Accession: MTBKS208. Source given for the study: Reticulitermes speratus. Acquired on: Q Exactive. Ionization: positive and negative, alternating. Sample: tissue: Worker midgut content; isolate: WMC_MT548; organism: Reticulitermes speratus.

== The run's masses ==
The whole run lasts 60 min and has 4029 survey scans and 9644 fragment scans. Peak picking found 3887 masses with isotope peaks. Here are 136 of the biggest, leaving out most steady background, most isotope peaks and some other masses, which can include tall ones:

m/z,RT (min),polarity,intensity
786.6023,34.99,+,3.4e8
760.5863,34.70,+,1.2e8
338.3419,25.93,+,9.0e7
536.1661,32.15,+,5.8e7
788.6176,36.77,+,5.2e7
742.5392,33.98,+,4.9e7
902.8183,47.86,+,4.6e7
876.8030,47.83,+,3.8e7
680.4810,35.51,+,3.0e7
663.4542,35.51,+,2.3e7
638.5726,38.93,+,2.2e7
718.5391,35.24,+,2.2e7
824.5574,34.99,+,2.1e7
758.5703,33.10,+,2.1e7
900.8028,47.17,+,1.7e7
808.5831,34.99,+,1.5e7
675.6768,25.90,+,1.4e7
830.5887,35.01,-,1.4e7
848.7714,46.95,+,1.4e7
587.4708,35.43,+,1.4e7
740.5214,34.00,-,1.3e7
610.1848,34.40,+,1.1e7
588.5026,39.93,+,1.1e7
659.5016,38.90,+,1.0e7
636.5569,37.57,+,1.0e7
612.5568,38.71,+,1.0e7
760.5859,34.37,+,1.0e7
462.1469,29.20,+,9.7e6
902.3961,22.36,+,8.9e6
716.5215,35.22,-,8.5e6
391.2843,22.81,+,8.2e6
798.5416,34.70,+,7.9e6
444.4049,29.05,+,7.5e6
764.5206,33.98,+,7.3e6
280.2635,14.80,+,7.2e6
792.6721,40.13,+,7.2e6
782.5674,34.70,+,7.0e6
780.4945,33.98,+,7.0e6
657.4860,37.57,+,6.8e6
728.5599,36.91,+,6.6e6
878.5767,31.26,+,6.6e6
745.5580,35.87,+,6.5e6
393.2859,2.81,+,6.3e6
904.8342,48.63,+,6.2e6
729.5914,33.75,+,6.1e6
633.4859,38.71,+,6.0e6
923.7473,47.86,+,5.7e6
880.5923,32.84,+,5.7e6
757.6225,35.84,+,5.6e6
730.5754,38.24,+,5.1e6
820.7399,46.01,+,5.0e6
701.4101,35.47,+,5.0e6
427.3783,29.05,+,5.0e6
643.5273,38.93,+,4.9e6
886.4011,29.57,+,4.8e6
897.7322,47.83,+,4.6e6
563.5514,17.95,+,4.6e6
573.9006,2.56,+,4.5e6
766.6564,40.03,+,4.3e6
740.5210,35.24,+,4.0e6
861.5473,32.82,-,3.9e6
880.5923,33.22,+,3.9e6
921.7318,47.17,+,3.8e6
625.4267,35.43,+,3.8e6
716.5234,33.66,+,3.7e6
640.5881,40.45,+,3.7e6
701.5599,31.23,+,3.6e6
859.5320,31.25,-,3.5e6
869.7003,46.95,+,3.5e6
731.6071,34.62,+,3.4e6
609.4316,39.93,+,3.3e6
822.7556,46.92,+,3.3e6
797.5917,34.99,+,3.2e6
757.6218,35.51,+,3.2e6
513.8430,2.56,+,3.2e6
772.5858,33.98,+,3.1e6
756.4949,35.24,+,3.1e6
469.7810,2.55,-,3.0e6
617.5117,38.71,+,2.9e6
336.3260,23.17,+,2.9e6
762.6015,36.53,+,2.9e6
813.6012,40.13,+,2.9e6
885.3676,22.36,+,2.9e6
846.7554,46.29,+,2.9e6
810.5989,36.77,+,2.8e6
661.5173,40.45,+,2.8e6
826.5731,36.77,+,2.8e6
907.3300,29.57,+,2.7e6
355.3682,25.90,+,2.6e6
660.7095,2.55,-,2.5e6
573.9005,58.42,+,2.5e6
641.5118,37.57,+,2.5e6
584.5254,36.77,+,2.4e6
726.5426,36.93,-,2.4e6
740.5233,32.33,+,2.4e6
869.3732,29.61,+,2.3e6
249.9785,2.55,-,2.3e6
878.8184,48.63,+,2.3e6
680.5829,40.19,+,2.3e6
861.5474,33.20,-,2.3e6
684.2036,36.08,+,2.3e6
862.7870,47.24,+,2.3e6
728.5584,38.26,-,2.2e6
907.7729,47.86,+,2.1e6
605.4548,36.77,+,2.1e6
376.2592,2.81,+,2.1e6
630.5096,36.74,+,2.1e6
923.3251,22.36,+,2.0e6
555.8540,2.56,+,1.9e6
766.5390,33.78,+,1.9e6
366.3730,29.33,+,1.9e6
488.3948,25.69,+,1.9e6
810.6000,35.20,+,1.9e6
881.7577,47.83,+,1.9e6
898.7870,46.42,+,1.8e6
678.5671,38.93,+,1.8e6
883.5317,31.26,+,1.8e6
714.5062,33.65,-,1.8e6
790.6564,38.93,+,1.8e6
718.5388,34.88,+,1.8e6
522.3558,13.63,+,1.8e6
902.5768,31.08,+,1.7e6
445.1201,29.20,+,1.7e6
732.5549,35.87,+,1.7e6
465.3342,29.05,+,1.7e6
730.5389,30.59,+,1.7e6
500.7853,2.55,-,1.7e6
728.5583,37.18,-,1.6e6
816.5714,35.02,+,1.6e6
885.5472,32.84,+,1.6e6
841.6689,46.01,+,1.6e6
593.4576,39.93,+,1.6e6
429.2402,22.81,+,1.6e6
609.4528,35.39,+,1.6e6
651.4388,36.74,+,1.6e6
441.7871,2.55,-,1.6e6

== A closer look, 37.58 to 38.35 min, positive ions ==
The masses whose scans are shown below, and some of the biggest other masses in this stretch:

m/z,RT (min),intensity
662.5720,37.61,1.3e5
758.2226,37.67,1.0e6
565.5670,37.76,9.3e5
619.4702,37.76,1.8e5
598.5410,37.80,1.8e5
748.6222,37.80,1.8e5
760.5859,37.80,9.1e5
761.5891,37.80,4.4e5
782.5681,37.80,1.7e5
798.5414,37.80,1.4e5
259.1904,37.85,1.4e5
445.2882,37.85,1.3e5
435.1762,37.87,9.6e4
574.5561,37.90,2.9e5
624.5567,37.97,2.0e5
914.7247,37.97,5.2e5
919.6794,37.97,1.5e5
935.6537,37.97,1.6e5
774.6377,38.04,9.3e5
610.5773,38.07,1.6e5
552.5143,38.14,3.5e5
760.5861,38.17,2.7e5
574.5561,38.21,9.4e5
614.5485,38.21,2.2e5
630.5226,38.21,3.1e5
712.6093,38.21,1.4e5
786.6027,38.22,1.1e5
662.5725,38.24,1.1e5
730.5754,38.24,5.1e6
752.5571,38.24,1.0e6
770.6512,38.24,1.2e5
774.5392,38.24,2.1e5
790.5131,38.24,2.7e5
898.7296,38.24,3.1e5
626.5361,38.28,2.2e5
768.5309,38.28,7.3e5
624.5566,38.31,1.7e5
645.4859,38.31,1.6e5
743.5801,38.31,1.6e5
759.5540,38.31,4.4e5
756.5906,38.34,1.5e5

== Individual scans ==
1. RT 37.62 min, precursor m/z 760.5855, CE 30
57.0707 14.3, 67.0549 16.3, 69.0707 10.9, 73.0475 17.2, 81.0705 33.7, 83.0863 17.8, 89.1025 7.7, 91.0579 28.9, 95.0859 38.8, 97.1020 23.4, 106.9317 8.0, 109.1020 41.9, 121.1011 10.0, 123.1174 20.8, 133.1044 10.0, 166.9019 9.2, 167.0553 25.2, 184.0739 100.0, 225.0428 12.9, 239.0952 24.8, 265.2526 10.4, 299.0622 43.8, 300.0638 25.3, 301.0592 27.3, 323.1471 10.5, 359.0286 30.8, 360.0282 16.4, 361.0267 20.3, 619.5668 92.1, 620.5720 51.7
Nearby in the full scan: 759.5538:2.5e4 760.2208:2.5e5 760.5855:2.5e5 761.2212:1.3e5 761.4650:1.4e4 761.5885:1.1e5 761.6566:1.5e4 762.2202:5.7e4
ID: Composition C42H83NO8P+; not identified further.
Peak formulas, by exact mass:
  m/z 57.0707 C4H9+
  m/z 67.0549 C5H7+
  m/z 69.0707 C5H9+
  m/z 81.0705 C6H9+
  m/z 83.0863 C6H11+
  m/z 95.0859 C7H11+
  m/z 97.1020 C7H13+
  m/z 109.1020 C8H13+
  m/z 121.1011 C9H13+
  m/z 123.1174 C9H15+
  m/z 184.0739 C5H15NO4P+
  m/z 239.0952 C15H13NO2+•
  m/z 265.2526 C18H33O+
  m/z 619.5668 C40H75O4+

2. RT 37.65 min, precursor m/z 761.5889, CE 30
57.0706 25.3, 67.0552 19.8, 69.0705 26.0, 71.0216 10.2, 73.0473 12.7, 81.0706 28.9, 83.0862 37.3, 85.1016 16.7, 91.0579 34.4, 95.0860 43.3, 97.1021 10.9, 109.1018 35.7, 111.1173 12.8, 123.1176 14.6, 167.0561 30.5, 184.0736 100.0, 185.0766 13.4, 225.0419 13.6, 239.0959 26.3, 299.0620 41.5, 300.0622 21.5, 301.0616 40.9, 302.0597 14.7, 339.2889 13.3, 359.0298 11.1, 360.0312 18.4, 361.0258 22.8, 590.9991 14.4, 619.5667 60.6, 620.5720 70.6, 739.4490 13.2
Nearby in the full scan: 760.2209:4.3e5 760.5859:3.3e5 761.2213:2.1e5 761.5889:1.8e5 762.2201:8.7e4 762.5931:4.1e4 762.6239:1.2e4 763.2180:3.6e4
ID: Composition C42H83NO8P+; not identified further. The selected precursor is its M+1 isotope peak. The spectrum may be mixed.

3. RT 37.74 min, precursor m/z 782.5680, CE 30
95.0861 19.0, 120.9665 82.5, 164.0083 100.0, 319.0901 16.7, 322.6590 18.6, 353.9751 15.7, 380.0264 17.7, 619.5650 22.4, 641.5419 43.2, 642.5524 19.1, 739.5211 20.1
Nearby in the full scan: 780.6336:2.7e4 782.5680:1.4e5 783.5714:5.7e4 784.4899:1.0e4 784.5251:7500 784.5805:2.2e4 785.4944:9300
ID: Tentative composition C42H82NNaO8P+. This ion alone may not settle the call.

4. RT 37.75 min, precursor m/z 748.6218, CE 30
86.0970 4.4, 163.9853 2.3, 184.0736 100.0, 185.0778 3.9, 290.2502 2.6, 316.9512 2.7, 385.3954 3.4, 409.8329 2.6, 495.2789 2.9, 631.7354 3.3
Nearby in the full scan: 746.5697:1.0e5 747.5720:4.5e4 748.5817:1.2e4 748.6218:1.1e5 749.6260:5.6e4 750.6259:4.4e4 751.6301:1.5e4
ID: [M+H]+ of PC O-34:0, C42H86NO7P (rule-based lipid annotation).
Peak formulas, by exact mass:
  m/z 86.0970 C5H12N+
  m/z 184.0736 C5H15NO4P+

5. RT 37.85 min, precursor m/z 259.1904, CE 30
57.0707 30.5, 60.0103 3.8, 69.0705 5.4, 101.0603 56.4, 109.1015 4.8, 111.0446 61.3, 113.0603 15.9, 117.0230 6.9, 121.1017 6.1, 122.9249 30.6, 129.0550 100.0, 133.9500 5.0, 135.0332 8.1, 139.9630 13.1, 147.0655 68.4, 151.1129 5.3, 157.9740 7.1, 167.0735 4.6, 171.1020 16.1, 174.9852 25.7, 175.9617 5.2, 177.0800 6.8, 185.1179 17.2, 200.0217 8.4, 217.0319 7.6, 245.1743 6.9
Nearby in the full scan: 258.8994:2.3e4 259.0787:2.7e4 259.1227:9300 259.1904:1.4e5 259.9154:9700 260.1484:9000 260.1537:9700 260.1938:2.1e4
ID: Tentatively dibutyladipate, CCCCOC(=O)CCCCC(=O)OCCCC (C14H26O4, [M+H]+).
Peak formulas, by exact mass:
  m/z 57.0707 C4H9+
  m/z 69.0705 C5H9+
  m/z 101.0603 C5H9O2+
  m/z 109.1015 C8H13+
  m/z 111.0446 C6H7O2+
  m/z 113.0603 C6H9O2+
  m/z 121.1017 C9H13+
  m/z 129.0550 C6H9O3+
  m/z 147.0655 C6H11O4+
  m/z 171.1020 C9H15O3+ (loss of C5H12O)
  m/z 185.1179 C10H17O3+ (loss of C4H10O)
Structure candidates for C14H26O4 [M+H]+, most likely first:
  dibutyladipate, CCCCOC(=O)CCCCC(=O)OCCCC, p=55%
  Diisobutyl adipate, CC(C)COC(=O)CCCCC(=O)OCC(C)C, p=19%
  not listed, p=26%

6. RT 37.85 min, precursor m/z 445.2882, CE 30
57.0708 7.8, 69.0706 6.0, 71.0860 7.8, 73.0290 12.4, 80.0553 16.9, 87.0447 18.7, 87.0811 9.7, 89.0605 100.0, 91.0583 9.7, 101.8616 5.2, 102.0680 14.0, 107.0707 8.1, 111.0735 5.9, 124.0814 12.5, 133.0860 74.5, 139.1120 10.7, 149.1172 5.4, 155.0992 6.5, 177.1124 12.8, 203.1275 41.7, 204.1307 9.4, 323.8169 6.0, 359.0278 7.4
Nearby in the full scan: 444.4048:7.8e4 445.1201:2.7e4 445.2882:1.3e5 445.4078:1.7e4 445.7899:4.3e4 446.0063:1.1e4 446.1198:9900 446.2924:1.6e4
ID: No annotation.

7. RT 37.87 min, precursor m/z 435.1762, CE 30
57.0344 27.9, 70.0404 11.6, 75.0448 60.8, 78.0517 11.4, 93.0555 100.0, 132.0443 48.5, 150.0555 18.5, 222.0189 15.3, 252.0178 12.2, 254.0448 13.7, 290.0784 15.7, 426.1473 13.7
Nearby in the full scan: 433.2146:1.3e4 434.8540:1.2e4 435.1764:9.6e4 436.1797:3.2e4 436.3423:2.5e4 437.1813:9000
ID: Tentative composition C21H27N2O8+.
Peak formulas, by exact mass:
  m/z 57.0344 C3H5O+
  m/z 75.0448 C3H7O2+
  m/z 93.0555 C3H9O3+
  m/z 132.0443 C8H6NO+
  m/z 150.0555 C8H8NO2+
  m/z 290.0784 C15H14O6+•
Structure candidates for C21H26N2O8 [M+H]+, most likely first:
  O=C(Nc1ccc(Cc2ccc(NC(=O)OCC(O)CO)cc2)cc1)OCC(O)CO (in silico), p=18%
  not listed, p=82%

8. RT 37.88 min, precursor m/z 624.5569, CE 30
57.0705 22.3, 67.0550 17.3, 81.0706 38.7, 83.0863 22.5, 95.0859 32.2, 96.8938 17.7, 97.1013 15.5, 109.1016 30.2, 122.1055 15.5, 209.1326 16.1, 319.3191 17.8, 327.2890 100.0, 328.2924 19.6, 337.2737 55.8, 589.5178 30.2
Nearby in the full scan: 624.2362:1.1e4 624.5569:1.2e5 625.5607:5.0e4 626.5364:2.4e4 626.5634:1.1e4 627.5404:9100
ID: Level 3: DG 17:0_18:2 | C38H70O5 | [M+NH4]+.
Peak formulas, by exact mass:
  m/z 57.0705 C4H9+
  m/z 67.0550 C5H7+
  m/z 81.0706 C6H9+
  m/z 83.0863 C6H11+
  m/z 95.0859 C7H11+
  m/z 97.1013 C7H13+
  m/z 109.1016 C8H13+
  m/z 209.1326 C16H17+
  m/z 337.2737 C21H37O3+

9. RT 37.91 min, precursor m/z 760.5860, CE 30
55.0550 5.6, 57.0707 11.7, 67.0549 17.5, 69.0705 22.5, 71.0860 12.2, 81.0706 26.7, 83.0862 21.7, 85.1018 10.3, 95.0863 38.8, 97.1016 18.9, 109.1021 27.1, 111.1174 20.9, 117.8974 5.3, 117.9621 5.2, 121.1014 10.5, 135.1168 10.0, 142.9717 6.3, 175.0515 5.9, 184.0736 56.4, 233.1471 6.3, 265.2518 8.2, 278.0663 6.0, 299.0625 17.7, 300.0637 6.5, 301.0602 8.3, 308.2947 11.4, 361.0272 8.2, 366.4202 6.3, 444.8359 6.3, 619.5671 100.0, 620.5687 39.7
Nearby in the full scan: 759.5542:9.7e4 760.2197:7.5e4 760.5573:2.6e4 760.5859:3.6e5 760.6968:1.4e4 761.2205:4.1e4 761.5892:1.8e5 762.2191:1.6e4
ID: Composition C42H83NO8P+; not identified further. Class: Glycerophospholipids.
Peak formulas, by exact mass:
  m/z 55.0550 C4H7+
  m/z 57.0707 C4H9+
  m/z 67.0549 C5H7+
  m/z 69.0705 C5H9+
  m/z 71.0860 C5H11+
  m/z 81.0706 C6H9+
  m/z 83.0862 C6H11+
  m/z 85.1018 C6H13+
  m/z 95.0863 C7H11+
  m/z 97.1016 C7H13+
  m/z 109.1021 C8H13+
  m/z 111.1174 C8H15+
  m/z 121.1014 C9H13+
  m/z 135.1168 C10H15+
  m/z 175.0515 C7H12O3P+
  m/z 184.0736 C5H15NO4P+
  m/z 308.2947 C20H38NO+
  m/z 619.5671 C40H75O4+

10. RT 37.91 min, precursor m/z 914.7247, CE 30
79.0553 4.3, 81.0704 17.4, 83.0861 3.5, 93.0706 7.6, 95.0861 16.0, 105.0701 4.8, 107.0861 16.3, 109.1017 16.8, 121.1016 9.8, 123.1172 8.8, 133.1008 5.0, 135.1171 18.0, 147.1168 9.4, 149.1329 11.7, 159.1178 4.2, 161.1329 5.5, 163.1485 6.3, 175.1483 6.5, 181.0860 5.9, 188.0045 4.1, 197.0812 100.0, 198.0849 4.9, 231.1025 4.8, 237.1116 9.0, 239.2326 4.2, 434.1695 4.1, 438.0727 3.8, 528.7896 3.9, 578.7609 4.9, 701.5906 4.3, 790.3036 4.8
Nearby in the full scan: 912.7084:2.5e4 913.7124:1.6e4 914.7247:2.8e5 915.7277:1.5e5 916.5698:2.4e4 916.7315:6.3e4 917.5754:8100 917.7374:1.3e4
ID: No annotation.

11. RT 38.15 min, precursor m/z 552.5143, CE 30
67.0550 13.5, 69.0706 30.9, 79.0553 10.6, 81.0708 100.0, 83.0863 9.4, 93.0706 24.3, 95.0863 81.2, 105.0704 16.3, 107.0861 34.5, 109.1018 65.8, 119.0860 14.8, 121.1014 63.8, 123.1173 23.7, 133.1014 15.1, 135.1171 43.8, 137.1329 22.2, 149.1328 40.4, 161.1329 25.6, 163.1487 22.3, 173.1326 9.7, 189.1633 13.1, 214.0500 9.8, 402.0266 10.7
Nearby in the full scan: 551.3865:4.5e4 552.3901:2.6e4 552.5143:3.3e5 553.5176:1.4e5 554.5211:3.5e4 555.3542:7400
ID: Composition C38H66NO+; not identified further. Class: Prenol lipids.
Peak formulas, by exact mass:
  m/z 67.0550 C5H7+
  m/z 69.0706 C5H9+
  m/z 79.0553 C6H7+
  m/z 81.0708 C6H9+
  m/z 83.0863 C6H11+
  m/z 93.0706 C7H9+
  m/z 95.0863 C7H11+
  m/z 105.0704 C8H9+
  m/z 107.0861 C8H11+
  m/z 109.1018 C8H13+
  m/z 119.0860 C9H11+
  m/z 121.1014 C9H13+
  m/z 123.1173 C9H15+
  m/z 133.1014 C10H13+
  m/z 135.1171 C10H15+
  m/z 137.1329 C10H17+
  m/z 149.1328 C11H17+
  m/z 161.1329 C12H17+
  m/z 163.1487 C12H19+
  m/z 173.1326 C13H17+
  m/z 189.1633 C14H21+

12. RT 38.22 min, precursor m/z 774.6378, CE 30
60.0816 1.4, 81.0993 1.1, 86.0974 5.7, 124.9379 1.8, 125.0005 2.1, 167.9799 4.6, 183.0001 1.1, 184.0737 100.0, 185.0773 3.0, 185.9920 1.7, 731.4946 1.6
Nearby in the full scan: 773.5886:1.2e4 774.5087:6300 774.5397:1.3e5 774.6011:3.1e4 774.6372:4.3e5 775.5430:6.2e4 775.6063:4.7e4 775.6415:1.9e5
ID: [M+H]+ of PC O-36:1, C44H88NO7P (rule-based lipid annotation).
Peak formulas, by exact mass:
  m/z 86.0974 C5H12N+
  m/z 184.0737 C5H15NO4P+

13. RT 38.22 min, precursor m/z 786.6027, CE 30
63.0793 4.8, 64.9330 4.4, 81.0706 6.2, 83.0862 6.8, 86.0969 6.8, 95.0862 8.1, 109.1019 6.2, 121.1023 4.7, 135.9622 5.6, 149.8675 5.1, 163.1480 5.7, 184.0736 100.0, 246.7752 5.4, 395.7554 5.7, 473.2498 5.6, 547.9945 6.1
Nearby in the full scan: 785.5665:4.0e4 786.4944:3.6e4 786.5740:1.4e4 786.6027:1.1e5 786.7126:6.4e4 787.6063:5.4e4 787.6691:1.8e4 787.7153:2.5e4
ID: [M+H]+ of PC 36:2, C44H84NO8P (rule-based lipid annotation).
Peak formulas, by exact mass:
  m/z 81.0706 C6H9+
  m/z 83.0862 C6H11+
  m/z 86.0969 C5H12N+
  m/z 95.0862 C7H11+
  m/z 109.1019 C8H13+
  m/z 121.1023 C9H13+
  m/z 163.1480 C12H19+
  m/z 184.0736 C5H15NO4P+

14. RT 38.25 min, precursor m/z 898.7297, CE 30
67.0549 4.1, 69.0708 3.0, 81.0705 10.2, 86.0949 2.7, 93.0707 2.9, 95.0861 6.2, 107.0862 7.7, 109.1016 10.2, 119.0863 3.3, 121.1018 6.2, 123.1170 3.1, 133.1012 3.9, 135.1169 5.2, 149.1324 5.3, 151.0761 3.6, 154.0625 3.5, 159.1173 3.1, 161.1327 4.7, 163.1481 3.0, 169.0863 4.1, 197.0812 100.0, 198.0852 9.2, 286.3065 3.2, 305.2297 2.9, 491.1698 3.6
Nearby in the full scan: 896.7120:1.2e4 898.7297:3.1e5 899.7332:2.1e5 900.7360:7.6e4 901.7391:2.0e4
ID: Unassigned.

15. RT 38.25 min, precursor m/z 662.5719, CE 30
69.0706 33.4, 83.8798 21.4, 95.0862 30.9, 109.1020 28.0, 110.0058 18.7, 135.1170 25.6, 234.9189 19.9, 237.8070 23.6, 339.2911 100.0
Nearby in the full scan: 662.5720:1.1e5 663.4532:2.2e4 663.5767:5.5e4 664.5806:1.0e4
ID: C41H76NO5+; most likely C41H72O5 as [M+NH4]+. No structure assigned.
Peak formulas, by exact mass:
  m/z 69.0706 C5H9+
  m/z 95.0862 C7H11+
  m/z 109.1020 C8H13+
  m/z 135.1170 C10H15+
  m/z 339.2911 C21H39O3+

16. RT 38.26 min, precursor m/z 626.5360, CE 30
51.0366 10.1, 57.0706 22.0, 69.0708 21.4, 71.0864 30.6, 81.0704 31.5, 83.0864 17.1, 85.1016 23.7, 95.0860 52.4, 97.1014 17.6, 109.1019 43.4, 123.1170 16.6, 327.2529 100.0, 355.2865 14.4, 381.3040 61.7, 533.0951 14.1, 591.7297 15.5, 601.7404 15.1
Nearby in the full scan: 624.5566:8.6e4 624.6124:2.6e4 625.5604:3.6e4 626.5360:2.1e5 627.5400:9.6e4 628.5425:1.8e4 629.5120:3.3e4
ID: C37H72NO6+; most likely C37H68O6 as [M+NH4]+. No structure assigned.
Peak formulas, by exact mass:
  m/z 57.0706 C4H9+
  m/z 69.0708 C5H9+
  m/z 71.0864 C5H11+
  m/z 81.0704 C6H9+
  m/z 83.0864 C6H11+
  m/z 85.1016 C6H13+
  m/z 95.0860 C7H11+
  m/z 97.1014 C7H13+
  m/z 109.1019 C8H13+
  m/z 123.1170 C9H15+
  m/z 327.2529 C19H35O4+

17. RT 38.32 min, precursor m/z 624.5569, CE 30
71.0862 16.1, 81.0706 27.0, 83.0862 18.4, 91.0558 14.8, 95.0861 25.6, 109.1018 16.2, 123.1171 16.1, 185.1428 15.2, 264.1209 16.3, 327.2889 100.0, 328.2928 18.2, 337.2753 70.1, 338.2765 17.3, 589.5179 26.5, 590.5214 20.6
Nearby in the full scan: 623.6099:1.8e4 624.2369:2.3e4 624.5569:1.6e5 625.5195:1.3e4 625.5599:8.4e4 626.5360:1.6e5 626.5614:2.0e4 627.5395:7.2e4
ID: DG 17:0_18:2, C38H70O5, [M+NH4]+; diacylglycerol by its class-specific fragments.
Peak formulas, by exact mass:
  m/z 71.0862 C5H11+
  m/z 81.0706 C6H9+
  m/z 83.0862 C6H11+
  m/z 95.0861 C7H11+
  m/z 109.1018 C8H13+
  m/z 123.1171 C9H15+
  m/z 337.2753 C21H37O3+

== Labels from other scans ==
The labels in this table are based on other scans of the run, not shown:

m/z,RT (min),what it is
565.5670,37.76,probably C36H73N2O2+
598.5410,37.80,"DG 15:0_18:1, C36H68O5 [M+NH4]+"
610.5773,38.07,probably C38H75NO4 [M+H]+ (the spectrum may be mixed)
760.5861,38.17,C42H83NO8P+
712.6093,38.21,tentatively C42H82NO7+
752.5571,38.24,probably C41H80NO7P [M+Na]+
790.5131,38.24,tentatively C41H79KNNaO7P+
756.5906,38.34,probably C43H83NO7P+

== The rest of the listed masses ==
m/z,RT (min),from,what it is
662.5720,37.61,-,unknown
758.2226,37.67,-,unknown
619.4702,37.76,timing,probably [M+K]+ of the molecule that gives 598.5410 (DG 15:0_18:1)
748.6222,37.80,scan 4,"PC O-34:0, C42H86NO7P [M+H]+"
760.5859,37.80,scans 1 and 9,C42H83NO8P+
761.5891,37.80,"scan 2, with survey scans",probably an isotope peak of 760.5859
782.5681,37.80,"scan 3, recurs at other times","tentatively C42H82NNaO8P+ (perhaps background, or a peak's tail)"
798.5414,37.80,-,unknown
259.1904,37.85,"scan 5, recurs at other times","tentatively dibutyladipate, C14H26O4 [M+H]+, usually a lab contaminant (perhaps background, or a peak's tail)"
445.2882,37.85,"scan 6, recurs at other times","unknown (perhaps background, or a peak's tail)"
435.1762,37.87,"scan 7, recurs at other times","tentatively C21H27N2O8+ (perhaps background, or a peak's tail)"
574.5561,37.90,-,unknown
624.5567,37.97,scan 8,"DG 17:0_18:2, C38H70O5 [M+NH4]+"
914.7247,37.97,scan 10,unknown
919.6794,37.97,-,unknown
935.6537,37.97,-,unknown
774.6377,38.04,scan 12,"PC O-36:1, C44H88NO7P [M+H]+"
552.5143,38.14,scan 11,C38H66NO+
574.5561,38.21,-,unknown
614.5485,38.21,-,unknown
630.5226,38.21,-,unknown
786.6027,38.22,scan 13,"PC 36:2, C44H84NO8P [M+H]+"
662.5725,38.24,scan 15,probably C41H72O5 [M+NH4]+
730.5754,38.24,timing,probably [M+H]+ of the molecule that gives 752.5571 (C41H80NO7P)
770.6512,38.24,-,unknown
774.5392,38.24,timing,probably [M+2Na-H]+ of the molecule that gives 752.5571 (C41H80NO7P)
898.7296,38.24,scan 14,unknown
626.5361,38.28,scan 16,probably C37H68O6 [M+NH4]+
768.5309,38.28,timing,probably [M+K]+ of the molecule that gives 752.5571 (C41H80NO7P)
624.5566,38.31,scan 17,"DG 17:0_18:2, C38H70O5 [M+NH4]+"
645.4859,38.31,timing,probably [M+K]+ of the molecule that gives 624.5566 (DG 17:0_18:2)
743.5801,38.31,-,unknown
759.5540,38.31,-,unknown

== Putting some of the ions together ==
- At 37.80 min, 2 masses probably come from one molecule, DG 15:0_18:1 (C36H68O5): 598.5410 [M+NH4]+ and 619.4702 [M+K]+.
- At 38.24 min, 4 masses probably come from one molecule, C41H80NO7P: 752.5571 [M+Na]+, 730.5754 [M+H]+, 768.5309 [M+K]+ and 774.5392 [M+2Na-H]+.
- At 38.31 min, 2 masses probably come from one molecule, DG 17:0_18:2 (C38H70O5): 624.5566 [M+NH4]+ and 645.4859 [M+K]+.